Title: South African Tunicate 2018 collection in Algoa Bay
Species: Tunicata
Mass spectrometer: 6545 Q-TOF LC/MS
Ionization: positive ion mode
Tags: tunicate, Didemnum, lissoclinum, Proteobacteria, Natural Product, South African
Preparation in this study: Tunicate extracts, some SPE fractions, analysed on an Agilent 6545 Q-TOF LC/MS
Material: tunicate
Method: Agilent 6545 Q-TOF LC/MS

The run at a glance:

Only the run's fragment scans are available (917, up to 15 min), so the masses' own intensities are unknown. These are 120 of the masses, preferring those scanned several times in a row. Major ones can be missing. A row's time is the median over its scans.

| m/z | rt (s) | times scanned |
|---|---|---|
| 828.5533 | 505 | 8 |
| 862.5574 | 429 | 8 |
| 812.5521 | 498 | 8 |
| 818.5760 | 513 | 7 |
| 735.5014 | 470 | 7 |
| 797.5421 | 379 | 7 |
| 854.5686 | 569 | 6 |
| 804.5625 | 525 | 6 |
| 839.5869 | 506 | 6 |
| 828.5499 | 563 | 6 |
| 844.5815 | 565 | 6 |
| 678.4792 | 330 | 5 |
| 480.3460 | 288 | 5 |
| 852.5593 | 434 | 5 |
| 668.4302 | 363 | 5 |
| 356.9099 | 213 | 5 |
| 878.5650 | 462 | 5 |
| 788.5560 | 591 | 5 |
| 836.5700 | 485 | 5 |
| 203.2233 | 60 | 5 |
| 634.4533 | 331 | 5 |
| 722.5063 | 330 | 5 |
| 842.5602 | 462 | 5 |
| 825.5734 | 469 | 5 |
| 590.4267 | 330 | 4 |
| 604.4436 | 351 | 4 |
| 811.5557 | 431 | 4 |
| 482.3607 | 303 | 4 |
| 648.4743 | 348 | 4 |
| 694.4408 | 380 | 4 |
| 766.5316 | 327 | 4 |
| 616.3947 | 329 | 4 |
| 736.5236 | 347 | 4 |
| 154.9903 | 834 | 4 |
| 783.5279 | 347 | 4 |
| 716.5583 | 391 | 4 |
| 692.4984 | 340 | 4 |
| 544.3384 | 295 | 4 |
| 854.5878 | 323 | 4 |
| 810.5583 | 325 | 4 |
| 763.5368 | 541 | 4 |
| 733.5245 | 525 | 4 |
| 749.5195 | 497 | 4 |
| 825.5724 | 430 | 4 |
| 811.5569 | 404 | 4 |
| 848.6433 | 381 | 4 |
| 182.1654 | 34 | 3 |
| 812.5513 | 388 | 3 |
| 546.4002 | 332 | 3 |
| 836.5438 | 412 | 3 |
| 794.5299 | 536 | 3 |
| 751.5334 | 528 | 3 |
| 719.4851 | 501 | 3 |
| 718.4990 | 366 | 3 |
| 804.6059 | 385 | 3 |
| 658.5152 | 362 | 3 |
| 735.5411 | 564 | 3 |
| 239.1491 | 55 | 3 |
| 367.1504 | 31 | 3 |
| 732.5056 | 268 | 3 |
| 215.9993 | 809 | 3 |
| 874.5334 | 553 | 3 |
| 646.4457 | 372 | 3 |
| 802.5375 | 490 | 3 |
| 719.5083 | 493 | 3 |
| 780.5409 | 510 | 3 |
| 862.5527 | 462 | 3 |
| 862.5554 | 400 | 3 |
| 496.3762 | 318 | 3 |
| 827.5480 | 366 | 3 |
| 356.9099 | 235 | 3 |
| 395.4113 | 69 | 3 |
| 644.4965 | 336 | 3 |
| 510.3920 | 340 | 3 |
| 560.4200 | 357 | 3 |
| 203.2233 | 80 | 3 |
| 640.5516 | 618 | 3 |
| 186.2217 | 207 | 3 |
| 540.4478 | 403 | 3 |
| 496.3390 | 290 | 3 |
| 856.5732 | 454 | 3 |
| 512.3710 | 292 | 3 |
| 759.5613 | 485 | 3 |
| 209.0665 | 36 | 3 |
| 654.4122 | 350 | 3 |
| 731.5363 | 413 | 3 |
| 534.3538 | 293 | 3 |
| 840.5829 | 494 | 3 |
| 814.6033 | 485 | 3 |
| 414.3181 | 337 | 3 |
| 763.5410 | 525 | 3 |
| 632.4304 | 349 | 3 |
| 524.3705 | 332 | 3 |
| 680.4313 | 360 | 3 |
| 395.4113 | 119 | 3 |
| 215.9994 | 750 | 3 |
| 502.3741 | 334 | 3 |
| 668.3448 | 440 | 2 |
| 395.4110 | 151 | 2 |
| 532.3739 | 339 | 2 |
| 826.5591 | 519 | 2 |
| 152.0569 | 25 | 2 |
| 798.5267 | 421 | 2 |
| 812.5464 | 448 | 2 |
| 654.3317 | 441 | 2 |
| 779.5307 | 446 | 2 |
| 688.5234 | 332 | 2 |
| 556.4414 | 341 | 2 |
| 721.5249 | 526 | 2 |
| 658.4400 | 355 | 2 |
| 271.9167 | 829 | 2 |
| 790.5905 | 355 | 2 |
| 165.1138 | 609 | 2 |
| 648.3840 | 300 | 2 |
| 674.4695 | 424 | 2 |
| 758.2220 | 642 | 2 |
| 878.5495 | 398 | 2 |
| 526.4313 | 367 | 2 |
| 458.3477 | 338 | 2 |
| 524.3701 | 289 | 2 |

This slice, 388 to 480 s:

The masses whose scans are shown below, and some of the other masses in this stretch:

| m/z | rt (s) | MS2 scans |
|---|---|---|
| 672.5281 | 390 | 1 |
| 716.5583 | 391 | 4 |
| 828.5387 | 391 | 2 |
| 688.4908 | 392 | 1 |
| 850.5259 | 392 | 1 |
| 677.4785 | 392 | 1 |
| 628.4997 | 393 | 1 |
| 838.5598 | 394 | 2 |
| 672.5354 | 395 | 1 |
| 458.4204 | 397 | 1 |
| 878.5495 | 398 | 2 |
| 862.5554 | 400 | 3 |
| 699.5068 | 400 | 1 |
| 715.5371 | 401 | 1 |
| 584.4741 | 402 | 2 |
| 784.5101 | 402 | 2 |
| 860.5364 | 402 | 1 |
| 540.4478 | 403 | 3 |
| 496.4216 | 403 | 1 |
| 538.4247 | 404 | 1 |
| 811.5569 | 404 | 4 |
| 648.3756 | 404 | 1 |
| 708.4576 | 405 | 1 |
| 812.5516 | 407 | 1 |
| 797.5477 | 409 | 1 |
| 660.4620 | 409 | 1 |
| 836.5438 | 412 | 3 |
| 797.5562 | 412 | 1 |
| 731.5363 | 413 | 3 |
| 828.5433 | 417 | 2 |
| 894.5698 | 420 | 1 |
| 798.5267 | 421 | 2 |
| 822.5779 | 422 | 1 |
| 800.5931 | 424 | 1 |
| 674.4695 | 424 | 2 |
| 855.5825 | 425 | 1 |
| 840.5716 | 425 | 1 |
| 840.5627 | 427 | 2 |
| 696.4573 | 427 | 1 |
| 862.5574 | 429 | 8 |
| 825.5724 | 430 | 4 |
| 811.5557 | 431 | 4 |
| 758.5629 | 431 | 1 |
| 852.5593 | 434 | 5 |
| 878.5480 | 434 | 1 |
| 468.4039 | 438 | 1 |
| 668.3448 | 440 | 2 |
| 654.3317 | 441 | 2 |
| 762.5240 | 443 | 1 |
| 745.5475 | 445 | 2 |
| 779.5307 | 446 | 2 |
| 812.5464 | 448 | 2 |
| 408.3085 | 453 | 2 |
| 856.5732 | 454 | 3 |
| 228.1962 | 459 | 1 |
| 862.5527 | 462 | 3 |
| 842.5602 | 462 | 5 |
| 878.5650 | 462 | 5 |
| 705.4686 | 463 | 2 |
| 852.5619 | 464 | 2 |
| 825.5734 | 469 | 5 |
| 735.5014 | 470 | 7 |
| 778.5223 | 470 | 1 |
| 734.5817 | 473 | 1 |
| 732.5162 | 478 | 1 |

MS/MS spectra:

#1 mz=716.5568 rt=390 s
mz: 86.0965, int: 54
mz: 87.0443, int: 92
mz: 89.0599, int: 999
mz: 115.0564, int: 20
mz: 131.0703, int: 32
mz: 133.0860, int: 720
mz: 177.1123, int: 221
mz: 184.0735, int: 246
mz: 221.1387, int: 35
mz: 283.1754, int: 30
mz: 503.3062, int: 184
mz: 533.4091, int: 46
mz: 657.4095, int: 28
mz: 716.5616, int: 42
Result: C36H78NO12+; most likely C36H74O12 as [M+NH4]+. No structure assigned. Class: Organooxygen compounds.
Chance of each structure for C36H74O12 [M+NH4]+:
CCCCCCCCCCCCCCOCCOCCOCCOCCOCCOCCOCCOCCOCCOCCOCCO 0.46
something else 0.54
Assigned peaks:
m/z 87.0443 C4H7O2+
m/z 89.0599 C4H9O2+
m/z 133.0860 C6H13O3+
m/z 177.1123 C8H17O4+
m/z 503.3062 C22H47O12+

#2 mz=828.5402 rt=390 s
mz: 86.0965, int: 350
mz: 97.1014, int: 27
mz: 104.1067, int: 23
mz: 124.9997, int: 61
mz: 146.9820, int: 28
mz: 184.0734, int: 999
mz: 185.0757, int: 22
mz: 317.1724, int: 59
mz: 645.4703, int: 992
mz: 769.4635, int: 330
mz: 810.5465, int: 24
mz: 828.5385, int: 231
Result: C44H79NO11P+; most likely C44H78NO11P as [M+H]+. No structure assigned. Class: Glycerophospholipids. This scan alone may not settle the call.
Chance of each structure for C44H78NO11P [M+H]+:
CCCCCC=CCC1C(=CC2OC2CCCC(=O)OC(COC(=O)CCCCCCCCCCCCCCC)COP(=O)([O-])OCC[N+](C)(C)C)C(=O)CC1O 0.37
CCCCCCCCCCCCCCCC(=O)OCC(COP(=O)([O-])OCC[N+](C)(C)C)OC(=O)CCCC=CCC1OC1C=C1C(=O)CC(O)C1CCCCC 0.04
CCCCCC=CCC1OC1C=C1C(=O)CC(O)C1CCCC(=O)OC(COC(=O)CCCCCCCCCCCCCCC)COP(=O)([O-])OCC[N+](C)(C)C 0.03
something else 0.56
Assigned peaks:
m/z 86.0965 C5H12N+
m/z 124.9997 C2H6O4P+
m/z 317.1724 C12H30O7P+
m/z 769.4635 C41H70O11P+ (C3H9N lost)
m/z 828.5385 C44H79NO11P+ precursor

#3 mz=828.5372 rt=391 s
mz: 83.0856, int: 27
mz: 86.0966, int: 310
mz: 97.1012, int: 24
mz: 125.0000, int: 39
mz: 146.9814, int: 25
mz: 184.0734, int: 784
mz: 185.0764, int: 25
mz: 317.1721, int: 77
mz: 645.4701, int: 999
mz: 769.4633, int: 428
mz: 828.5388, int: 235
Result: C44H79NO11P+; most likely C44H78NO11P as [M+H]+. No structure assigned. Class: Glycerophospholipids. This scan alone may not settle the call.
Chance of each structure for C44H78NO11P [M+H]+:
CCCCCC=CCC1C(=CC2OC2CCCC(=O)OC(COC(=O)CCCCCCCCCCCCCCC)COP(=O)([O-])OCC[N+](C)(C)C)C(=O)CC1O 0.33
CCCCCCCCCCCCCCCC(=O)OCC(COP(=O)([O-])OCC[N+](C)(C)C)OC(=O)CCCC=CCC1OC1C=C1C(=O)CC(O)C1CCCCC 0.03
CCCCCC=CCC1OC1C=C1C(=O)CC(O)C1CCCC(=O)OC(COC(=O)CCCCCCCCCCCCCCC)COP(=O)([O-])OCC[N+](C)(C)C 0.03
something else 0.61
Assigned peaks:
m/z 86.0966 C5H12N+
m/z 317.1721 C12H30O7P+
m/z 769.4633 C41H70O11P+ (C3H9N lost)
m/z 828.5388 C44H79NO11P+ precursor

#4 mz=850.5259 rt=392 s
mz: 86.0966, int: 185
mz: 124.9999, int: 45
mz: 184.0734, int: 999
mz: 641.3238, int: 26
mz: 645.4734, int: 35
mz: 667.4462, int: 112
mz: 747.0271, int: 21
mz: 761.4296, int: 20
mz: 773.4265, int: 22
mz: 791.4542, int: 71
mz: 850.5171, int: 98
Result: Best ion formula, uncertain: C44H78NNaO11P+. This scan alone may not settle the call.
Assigned peaks:
m/z 86.0966 C5H12N+
m/z 850.5171 C44H78NNaO11P+ precursor

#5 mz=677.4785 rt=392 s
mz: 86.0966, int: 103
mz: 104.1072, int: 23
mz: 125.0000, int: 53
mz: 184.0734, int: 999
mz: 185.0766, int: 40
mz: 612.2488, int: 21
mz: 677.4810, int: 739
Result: By mass alone: 86.0966 C5H12N+. Ranked ion formulas (unconfirmed): C35H71N2O6P2+ 0.08.

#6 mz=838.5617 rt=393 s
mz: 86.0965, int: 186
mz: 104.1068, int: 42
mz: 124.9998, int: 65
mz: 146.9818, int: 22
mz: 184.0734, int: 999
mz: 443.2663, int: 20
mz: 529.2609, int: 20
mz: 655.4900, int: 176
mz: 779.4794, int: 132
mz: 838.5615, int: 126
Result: The ion is C46H81NO10P+. Class: Glycerophospholipids.
Assigned peaks:
m/z 86.0965 C5H12N+
m/z 104.1068 C5H14NO+
m/z 124.9998 C2H6O4P+
m/z 655.4900 C34H72O9P+ (C12H9NO lost)
m/z 838.5615 C46H81NO10P+ precursor

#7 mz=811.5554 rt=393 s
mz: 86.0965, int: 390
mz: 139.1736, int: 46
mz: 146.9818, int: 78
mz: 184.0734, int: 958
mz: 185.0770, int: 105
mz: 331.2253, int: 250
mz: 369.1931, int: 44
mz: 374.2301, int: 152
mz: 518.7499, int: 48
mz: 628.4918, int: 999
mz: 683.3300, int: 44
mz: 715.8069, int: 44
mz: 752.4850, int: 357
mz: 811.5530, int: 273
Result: Best ion formula, uncertain: C42H81N2NaO9P+.
Assigned peaks:
m/z 86.0965 C5H12N+
m/z 146.9818 C2H5NaO4P+
m/z 752.4850 C39H72NNaO9P+ (C3H9N lost)
m/z 811.5530 C42H81N2NaO9P+ precursor

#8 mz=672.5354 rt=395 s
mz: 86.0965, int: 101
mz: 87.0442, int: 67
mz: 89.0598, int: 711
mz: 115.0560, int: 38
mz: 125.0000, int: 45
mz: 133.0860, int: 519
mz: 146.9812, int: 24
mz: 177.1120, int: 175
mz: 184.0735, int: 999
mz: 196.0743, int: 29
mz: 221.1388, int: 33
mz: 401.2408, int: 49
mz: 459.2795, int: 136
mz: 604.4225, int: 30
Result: By mass alone: 133.0860 C6H13O3+, 89.0598 C4H9O2+, 87.0442 C4H7O2+, 86.0965 C5H12N+.

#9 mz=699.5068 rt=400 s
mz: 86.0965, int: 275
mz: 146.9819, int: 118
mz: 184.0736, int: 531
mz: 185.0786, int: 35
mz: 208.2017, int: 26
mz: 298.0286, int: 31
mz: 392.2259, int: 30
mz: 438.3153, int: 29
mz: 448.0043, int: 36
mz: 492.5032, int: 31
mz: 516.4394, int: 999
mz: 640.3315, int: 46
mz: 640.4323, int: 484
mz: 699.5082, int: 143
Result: A weak lead: SM 31:1;O3, C36H73N2O7P, [M+Na]+.
Assigned peaks:
m/z 86.0965 C5H12N+
m/z 146.9819 C2H5NaO4P+
m/z 640.4323 C33H64NNaO7P+ (C3H9N lost)
m/z 699.5082 C36H73N2NaO7P+ precursor

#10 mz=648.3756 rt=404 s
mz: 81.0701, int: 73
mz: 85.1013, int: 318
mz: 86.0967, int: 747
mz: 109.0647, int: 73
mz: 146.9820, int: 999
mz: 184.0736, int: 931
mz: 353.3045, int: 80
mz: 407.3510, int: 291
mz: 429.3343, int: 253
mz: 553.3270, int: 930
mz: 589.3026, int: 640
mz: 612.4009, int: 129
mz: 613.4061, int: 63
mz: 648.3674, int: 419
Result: Mass differences fit C3H9N to 589.3026. By mass alone: 109.0647 C7H9O+, 86.0967 C5H12N+, 85.1013 C6H13+, 81.0701 C6H9+.

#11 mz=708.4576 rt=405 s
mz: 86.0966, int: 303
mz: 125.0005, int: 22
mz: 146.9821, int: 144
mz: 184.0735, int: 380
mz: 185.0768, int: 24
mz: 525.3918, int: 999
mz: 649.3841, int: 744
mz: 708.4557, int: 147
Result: Mass differences fit C3H9N to 649.3841. By mass alone: 86.0966 C5H12N+.

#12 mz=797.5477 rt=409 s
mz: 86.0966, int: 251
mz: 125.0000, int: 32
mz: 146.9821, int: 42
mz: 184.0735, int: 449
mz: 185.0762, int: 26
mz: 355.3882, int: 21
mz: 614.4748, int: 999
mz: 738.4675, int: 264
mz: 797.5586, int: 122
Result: Tentatively SM(d16:1/PGF1alpha), CCCCCCCCCCCC=CC(O)C(COP(=O)([O-])OCC[N+](C)(C)C)NC(=O)CCCCCCC1C(O)CC(O)C1C=CC(O)CCCCC or a related isomer (C41H79N2O9P, [M+Na]+). Class: Sphingolipids.
Chance of each structure for C41H79N2O9P [M+Na]+:
SM(d16:1/PGF1alpha), CCCCCCCCCCCC=CC(O)C(COP(=O)([O-])OCC[N+](C)(C)C)NC(=O)CCCCCCC1C(O)CC(O)C1C=CC(O)CCCCC 0.12
CCCCCCCCCCCCCCCC(O)C(COP(=O)([O-])OCC[N+](C)(C)C)NC(=O)CC=CCC1C(O)CC(O)C1C=CC(O)CCCCC 0.08
something else 0.80
Assigned peaks:
m/z 86.0966 C5H12N+
m/z 146.9821 C2H5NaO4P+
m/z 738.4675 C38H70NNaO9P+ (C3H9N lost)

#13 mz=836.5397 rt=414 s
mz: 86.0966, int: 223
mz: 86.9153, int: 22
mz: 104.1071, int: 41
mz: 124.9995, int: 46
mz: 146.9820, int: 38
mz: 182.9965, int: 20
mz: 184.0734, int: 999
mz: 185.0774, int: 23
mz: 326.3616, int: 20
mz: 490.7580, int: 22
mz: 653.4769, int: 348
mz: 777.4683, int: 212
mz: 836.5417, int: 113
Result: Mass differences fit C3H9N to 777.4683. By mass alone: 86.0966 C5H12N+.

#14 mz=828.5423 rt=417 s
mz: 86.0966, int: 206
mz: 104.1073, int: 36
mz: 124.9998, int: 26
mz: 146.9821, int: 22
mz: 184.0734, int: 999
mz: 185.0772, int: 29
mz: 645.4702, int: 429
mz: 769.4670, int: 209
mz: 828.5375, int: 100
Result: C44H79NO11P+; most likely C44H78NO11P as [M+H]+. No structure assigned. This scan alone may not settle the call.
Chance of each structure for C44H78NO11P [M+H]+:
CCCCCC=CCC1C(=CC2OC2CCCC(=O)OC(COC(=O)CCCCCCCCCCCCCCC)COP(=O)([O-])OCC[N+](C)(C)C)C(=O)CC1O 0.30
CCCCCCC=CCCCCCCCC(=O)OCC(COP(=O)([O-])OCC[N+](C)(C)C)OC(=O)CCCC=CCC1C(O)CC(=O)C1C=CC(O)CCCCC 0.03
CCCCCCC=CCCCCCCCC(=O)OC(COC(=O)CCCC=CCC1C(O)CC(=O)C1C=CC(O)CCCCC)COP(=O)([O-])OCC[N+](C)(C)C 0.03
something else 0.64
Assigned peaks:
m/z 86.0966 C5H12N+
m/z 769.4670 C41H70O11P+ (C3H9N lost)
m/z 828.5375 C44H79NO11P+ precursor

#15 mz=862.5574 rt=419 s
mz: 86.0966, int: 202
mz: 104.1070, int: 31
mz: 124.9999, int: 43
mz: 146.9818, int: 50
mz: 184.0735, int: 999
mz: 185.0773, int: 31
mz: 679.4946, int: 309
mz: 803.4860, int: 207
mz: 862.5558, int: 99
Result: Mass differences fit C3H9N to 803.4860. By mass alone: 86.0966 C5H12N+.

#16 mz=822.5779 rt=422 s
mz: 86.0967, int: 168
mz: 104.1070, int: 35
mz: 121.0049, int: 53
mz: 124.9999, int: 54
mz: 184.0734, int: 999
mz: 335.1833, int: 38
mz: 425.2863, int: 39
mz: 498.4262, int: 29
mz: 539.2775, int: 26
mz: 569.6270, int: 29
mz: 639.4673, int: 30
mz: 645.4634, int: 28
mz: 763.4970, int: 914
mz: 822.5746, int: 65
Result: Best ion formula, uncertain: C48H82NNaO6P+. This ion alone may not settle the call.
Assigned peaks:
m/z 86.0967 C5H12N+
m/z 822.5746 C48H82NNaO6P+ precursor

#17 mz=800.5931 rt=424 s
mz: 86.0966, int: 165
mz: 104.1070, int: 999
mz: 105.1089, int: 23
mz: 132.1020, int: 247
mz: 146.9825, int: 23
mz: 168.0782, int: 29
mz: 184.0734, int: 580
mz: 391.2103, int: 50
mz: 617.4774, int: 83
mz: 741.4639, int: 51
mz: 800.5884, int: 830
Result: By mass alone: 132.1020 C6H14NO2+, 104.1070 C5H14NO+, 86.0966 C5H12N+.

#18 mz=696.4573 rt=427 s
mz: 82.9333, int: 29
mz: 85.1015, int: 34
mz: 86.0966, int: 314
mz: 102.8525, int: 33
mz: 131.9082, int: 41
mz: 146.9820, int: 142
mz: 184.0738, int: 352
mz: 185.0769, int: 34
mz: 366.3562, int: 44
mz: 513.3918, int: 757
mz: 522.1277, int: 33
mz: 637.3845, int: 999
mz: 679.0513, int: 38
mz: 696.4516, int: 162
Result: Probably PC 28:2, C36H68NO8P, as [M+Na]+. This ion alone may not settle the call.
Assigned peaks:
m/z 86.0966 C5H12N+
m/z 146.9820 C2H5NaO4P+
m/z 637.3845 C33H59NaO8P+ (C3H9N lost)
m/z 696.4516 C36H68NNaO8P+ precursor

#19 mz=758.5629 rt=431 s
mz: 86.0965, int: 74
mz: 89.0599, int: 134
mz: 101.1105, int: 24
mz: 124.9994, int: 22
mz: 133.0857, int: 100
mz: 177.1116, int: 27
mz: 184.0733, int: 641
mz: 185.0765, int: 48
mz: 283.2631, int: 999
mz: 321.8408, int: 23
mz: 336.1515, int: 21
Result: By mass alone: 89.0599 C4H9O2+, 86.0965 C5H12N+.

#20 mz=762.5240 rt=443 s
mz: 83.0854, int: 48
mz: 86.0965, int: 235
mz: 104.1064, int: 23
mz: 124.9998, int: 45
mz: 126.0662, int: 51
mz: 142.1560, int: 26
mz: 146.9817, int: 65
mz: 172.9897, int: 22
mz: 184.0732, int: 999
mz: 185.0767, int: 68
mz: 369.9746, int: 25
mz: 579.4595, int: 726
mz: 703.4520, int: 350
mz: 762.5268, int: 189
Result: Mass differences fit C3H9N to 703.4520. By mass alone: 126.0662 C5H8N3O+, 86.0965 C5H12N+.

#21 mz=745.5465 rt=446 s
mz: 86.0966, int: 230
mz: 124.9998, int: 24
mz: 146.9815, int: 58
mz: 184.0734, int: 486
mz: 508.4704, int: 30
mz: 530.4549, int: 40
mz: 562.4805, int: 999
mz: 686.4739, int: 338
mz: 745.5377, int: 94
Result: Mass differences fit C3H9N to 686.4739. By mass alone: 86.0966 C5H12N+.

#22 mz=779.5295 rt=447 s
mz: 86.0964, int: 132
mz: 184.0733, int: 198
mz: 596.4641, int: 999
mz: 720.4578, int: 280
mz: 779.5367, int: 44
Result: A weak lead: SM 36:4;O4, C41H77N2O8P, [M+Na]+.
Assigned peaks:
m/z 86.0964 C5H12N+
m/z 720.4578 C38H68NNaO8P+ (C3H9N lost)
m/z 779.5367 C41H77N2NaO8P+ precursor

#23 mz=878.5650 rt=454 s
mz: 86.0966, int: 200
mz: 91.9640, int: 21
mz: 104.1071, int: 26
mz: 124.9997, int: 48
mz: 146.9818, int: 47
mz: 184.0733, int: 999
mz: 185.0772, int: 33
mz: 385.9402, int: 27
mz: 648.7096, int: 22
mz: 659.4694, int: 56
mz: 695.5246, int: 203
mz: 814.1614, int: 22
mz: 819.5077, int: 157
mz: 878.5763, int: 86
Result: Probably PC 44:12, C52H80NO8P, as [M+H]+.
Assigned peaks:
m/z 86.0966 C5H12N+
m/z 124.9997 C2H6O4P+
m/z 659.4694 C43H63O5+
m/z 878.5763 C52H81NO8P+ precursor

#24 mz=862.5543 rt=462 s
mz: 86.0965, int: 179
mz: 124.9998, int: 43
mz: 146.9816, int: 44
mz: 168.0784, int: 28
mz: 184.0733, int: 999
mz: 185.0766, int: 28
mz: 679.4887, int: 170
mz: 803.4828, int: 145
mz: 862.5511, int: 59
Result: Mass differences fit C3H9N to 803.4828. By mass alone: 86.0965 C5H12N+.

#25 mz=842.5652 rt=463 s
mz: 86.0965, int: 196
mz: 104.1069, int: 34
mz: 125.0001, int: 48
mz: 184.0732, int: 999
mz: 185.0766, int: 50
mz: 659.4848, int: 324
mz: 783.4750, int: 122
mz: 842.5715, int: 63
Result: Formula only (level 4): ion C49H81NO8P+; adduct uncertain.
Assigned peaks:
m/z 86.0965 C5H12N+
m/z 125.0001 C2H6O4P+
m/z 659.4848 C47H63O2+
m/z 842.5715 C49H81NO8P+ precursor

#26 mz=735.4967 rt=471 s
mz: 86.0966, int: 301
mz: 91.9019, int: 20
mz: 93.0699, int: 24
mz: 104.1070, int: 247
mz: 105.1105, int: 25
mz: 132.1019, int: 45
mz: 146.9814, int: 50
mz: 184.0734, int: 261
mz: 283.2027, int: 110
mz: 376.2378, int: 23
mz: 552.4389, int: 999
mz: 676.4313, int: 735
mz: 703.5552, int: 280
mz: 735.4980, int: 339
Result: By mass alone: 104.1070 C5H14NO+, 86.0966 C5H12N+.

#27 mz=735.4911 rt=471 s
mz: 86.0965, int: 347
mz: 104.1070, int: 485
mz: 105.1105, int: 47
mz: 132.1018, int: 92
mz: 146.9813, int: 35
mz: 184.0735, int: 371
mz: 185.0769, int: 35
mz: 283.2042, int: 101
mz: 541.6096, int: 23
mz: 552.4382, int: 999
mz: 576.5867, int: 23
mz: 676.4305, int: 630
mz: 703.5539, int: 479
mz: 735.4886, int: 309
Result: By mass alone: 104.1070 C5H14NO+, 86.0965 C5H12N+.

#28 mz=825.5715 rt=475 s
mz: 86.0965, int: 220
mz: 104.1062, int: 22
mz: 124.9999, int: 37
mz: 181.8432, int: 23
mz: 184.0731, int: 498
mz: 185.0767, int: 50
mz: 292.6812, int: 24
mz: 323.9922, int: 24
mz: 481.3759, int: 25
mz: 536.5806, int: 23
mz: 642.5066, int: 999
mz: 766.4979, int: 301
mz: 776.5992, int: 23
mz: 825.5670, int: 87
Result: C43H83N2NaO9P+; most likely C43H83N2O9P as [M+Na]+. No structure assigned. Class: Sphingolipids.
Chance of each structure for C43H83N2O9P [M+Na]+:
CCCCCCCCCCCCCC=CC(O)C(COP(=O)([O-])OCC[N+](C)(C)C)NC(=O)CCCCCCC1C(O)CC(O)C1C=CC(O)CCCCC 0.17
something else 0.83
Assigned peaks:
m/z 86.0965 C5H12N+
m/z 766.4979 C40H74NNaO9P+ (C3H9N lost)
m/z 825.5670 C43H83N2NaO9P+ precursor

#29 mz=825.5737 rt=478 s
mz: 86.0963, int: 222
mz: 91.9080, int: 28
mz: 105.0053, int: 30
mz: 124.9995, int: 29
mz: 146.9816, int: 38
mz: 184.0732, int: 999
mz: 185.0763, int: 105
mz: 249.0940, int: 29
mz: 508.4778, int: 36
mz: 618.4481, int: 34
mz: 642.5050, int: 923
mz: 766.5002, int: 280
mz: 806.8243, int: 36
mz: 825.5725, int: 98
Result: Best ion formula, uncertain: C43H83N2NaO9P+. Class: Sphingolipids.
Assigned peaks:
m/z 86.0963 C5H12N+
m/z 766.5002 C40H74NNaO9P+ (C3H9N lost)
m/z 825.5725 C43H83N2NaO9P+ precursor

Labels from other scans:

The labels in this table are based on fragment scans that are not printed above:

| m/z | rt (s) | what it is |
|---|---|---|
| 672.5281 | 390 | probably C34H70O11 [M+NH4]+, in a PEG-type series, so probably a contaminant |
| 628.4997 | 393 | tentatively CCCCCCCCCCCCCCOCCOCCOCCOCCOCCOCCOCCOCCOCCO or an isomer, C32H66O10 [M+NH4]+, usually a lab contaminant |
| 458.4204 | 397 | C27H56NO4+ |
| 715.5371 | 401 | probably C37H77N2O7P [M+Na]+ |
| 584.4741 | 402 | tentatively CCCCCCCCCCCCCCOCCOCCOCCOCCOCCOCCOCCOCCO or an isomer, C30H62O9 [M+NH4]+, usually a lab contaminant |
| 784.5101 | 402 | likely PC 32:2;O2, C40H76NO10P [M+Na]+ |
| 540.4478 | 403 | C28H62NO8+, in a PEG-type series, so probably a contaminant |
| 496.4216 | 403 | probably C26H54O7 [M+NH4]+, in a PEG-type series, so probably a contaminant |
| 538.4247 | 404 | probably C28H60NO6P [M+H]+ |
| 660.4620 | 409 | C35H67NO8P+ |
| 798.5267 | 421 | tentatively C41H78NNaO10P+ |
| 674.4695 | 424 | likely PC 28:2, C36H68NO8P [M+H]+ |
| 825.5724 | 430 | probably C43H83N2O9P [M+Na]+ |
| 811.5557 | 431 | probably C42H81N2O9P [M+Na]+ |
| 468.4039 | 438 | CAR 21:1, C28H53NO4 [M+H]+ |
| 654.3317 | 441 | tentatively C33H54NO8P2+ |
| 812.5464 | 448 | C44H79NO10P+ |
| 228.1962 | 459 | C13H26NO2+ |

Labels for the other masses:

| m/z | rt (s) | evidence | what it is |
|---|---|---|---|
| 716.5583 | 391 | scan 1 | probably C36H74O12 [M+NH4]+ |
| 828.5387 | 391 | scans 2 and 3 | probably C44H78NO11P [M+H]+ |
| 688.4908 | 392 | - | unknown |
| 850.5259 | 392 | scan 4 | tentatively C44H78NNaO11P+ |
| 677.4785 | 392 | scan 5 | unknown |
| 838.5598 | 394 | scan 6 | C46H81NO10P+ |
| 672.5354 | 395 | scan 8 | unknown |
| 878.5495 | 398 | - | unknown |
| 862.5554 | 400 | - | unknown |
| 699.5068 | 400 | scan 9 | tentatively SM 31:1;O3, C36H73N2O7P [M+Na]+ |
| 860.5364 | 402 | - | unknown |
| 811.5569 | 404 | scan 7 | tentatively C42H81N2NaO9P+ |
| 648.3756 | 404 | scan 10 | unknown |
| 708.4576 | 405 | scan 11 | unknown |
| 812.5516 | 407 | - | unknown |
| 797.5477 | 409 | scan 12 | tentatively SM(d16:1/PGF1alpha) or an isomer, C41H79N2O9P [M+Na]+ |
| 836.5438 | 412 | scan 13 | unknown |
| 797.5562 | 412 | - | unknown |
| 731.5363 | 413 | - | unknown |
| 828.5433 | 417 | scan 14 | probably C44H78NO11P [M+H]+ |
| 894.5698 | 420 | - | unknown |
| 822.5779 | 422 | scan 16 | tentatively C48H82NNaO6P+ |
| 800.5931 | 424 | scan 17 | unknown |
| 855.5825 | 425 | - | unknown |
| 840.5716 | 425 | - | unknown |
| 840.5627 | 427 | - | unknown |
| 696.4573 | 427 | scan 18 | likely PC 28:2, C36H68NO8P [M+Na]+ |
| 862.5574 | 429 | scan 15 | unknown |
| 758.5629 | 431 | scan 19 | unknown |
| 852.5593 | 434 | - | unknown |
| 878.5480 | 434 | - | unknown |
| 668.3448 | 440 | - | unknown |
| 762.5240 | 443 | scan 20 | unknown |
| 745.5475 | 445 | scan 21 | unknown |
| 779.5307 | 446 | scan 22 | tentatively SM 36:4;O4, C41H77N2O8P [M+Na]+ |
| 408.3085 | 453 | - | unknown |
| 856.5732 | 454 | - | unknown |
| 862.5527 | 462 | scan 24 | unknown |
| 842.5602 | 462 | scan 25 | C49H81NO8P+ |
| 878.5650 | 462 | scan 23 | likely PC 44:12, C52H80NO8P [M+H]+ |
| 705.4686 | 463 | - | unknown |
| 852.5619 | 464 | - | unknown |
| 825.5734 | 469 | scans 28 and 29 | probably C43H83N2O9P [M+Na]+ |
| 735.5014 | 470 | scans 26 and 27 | unknown |
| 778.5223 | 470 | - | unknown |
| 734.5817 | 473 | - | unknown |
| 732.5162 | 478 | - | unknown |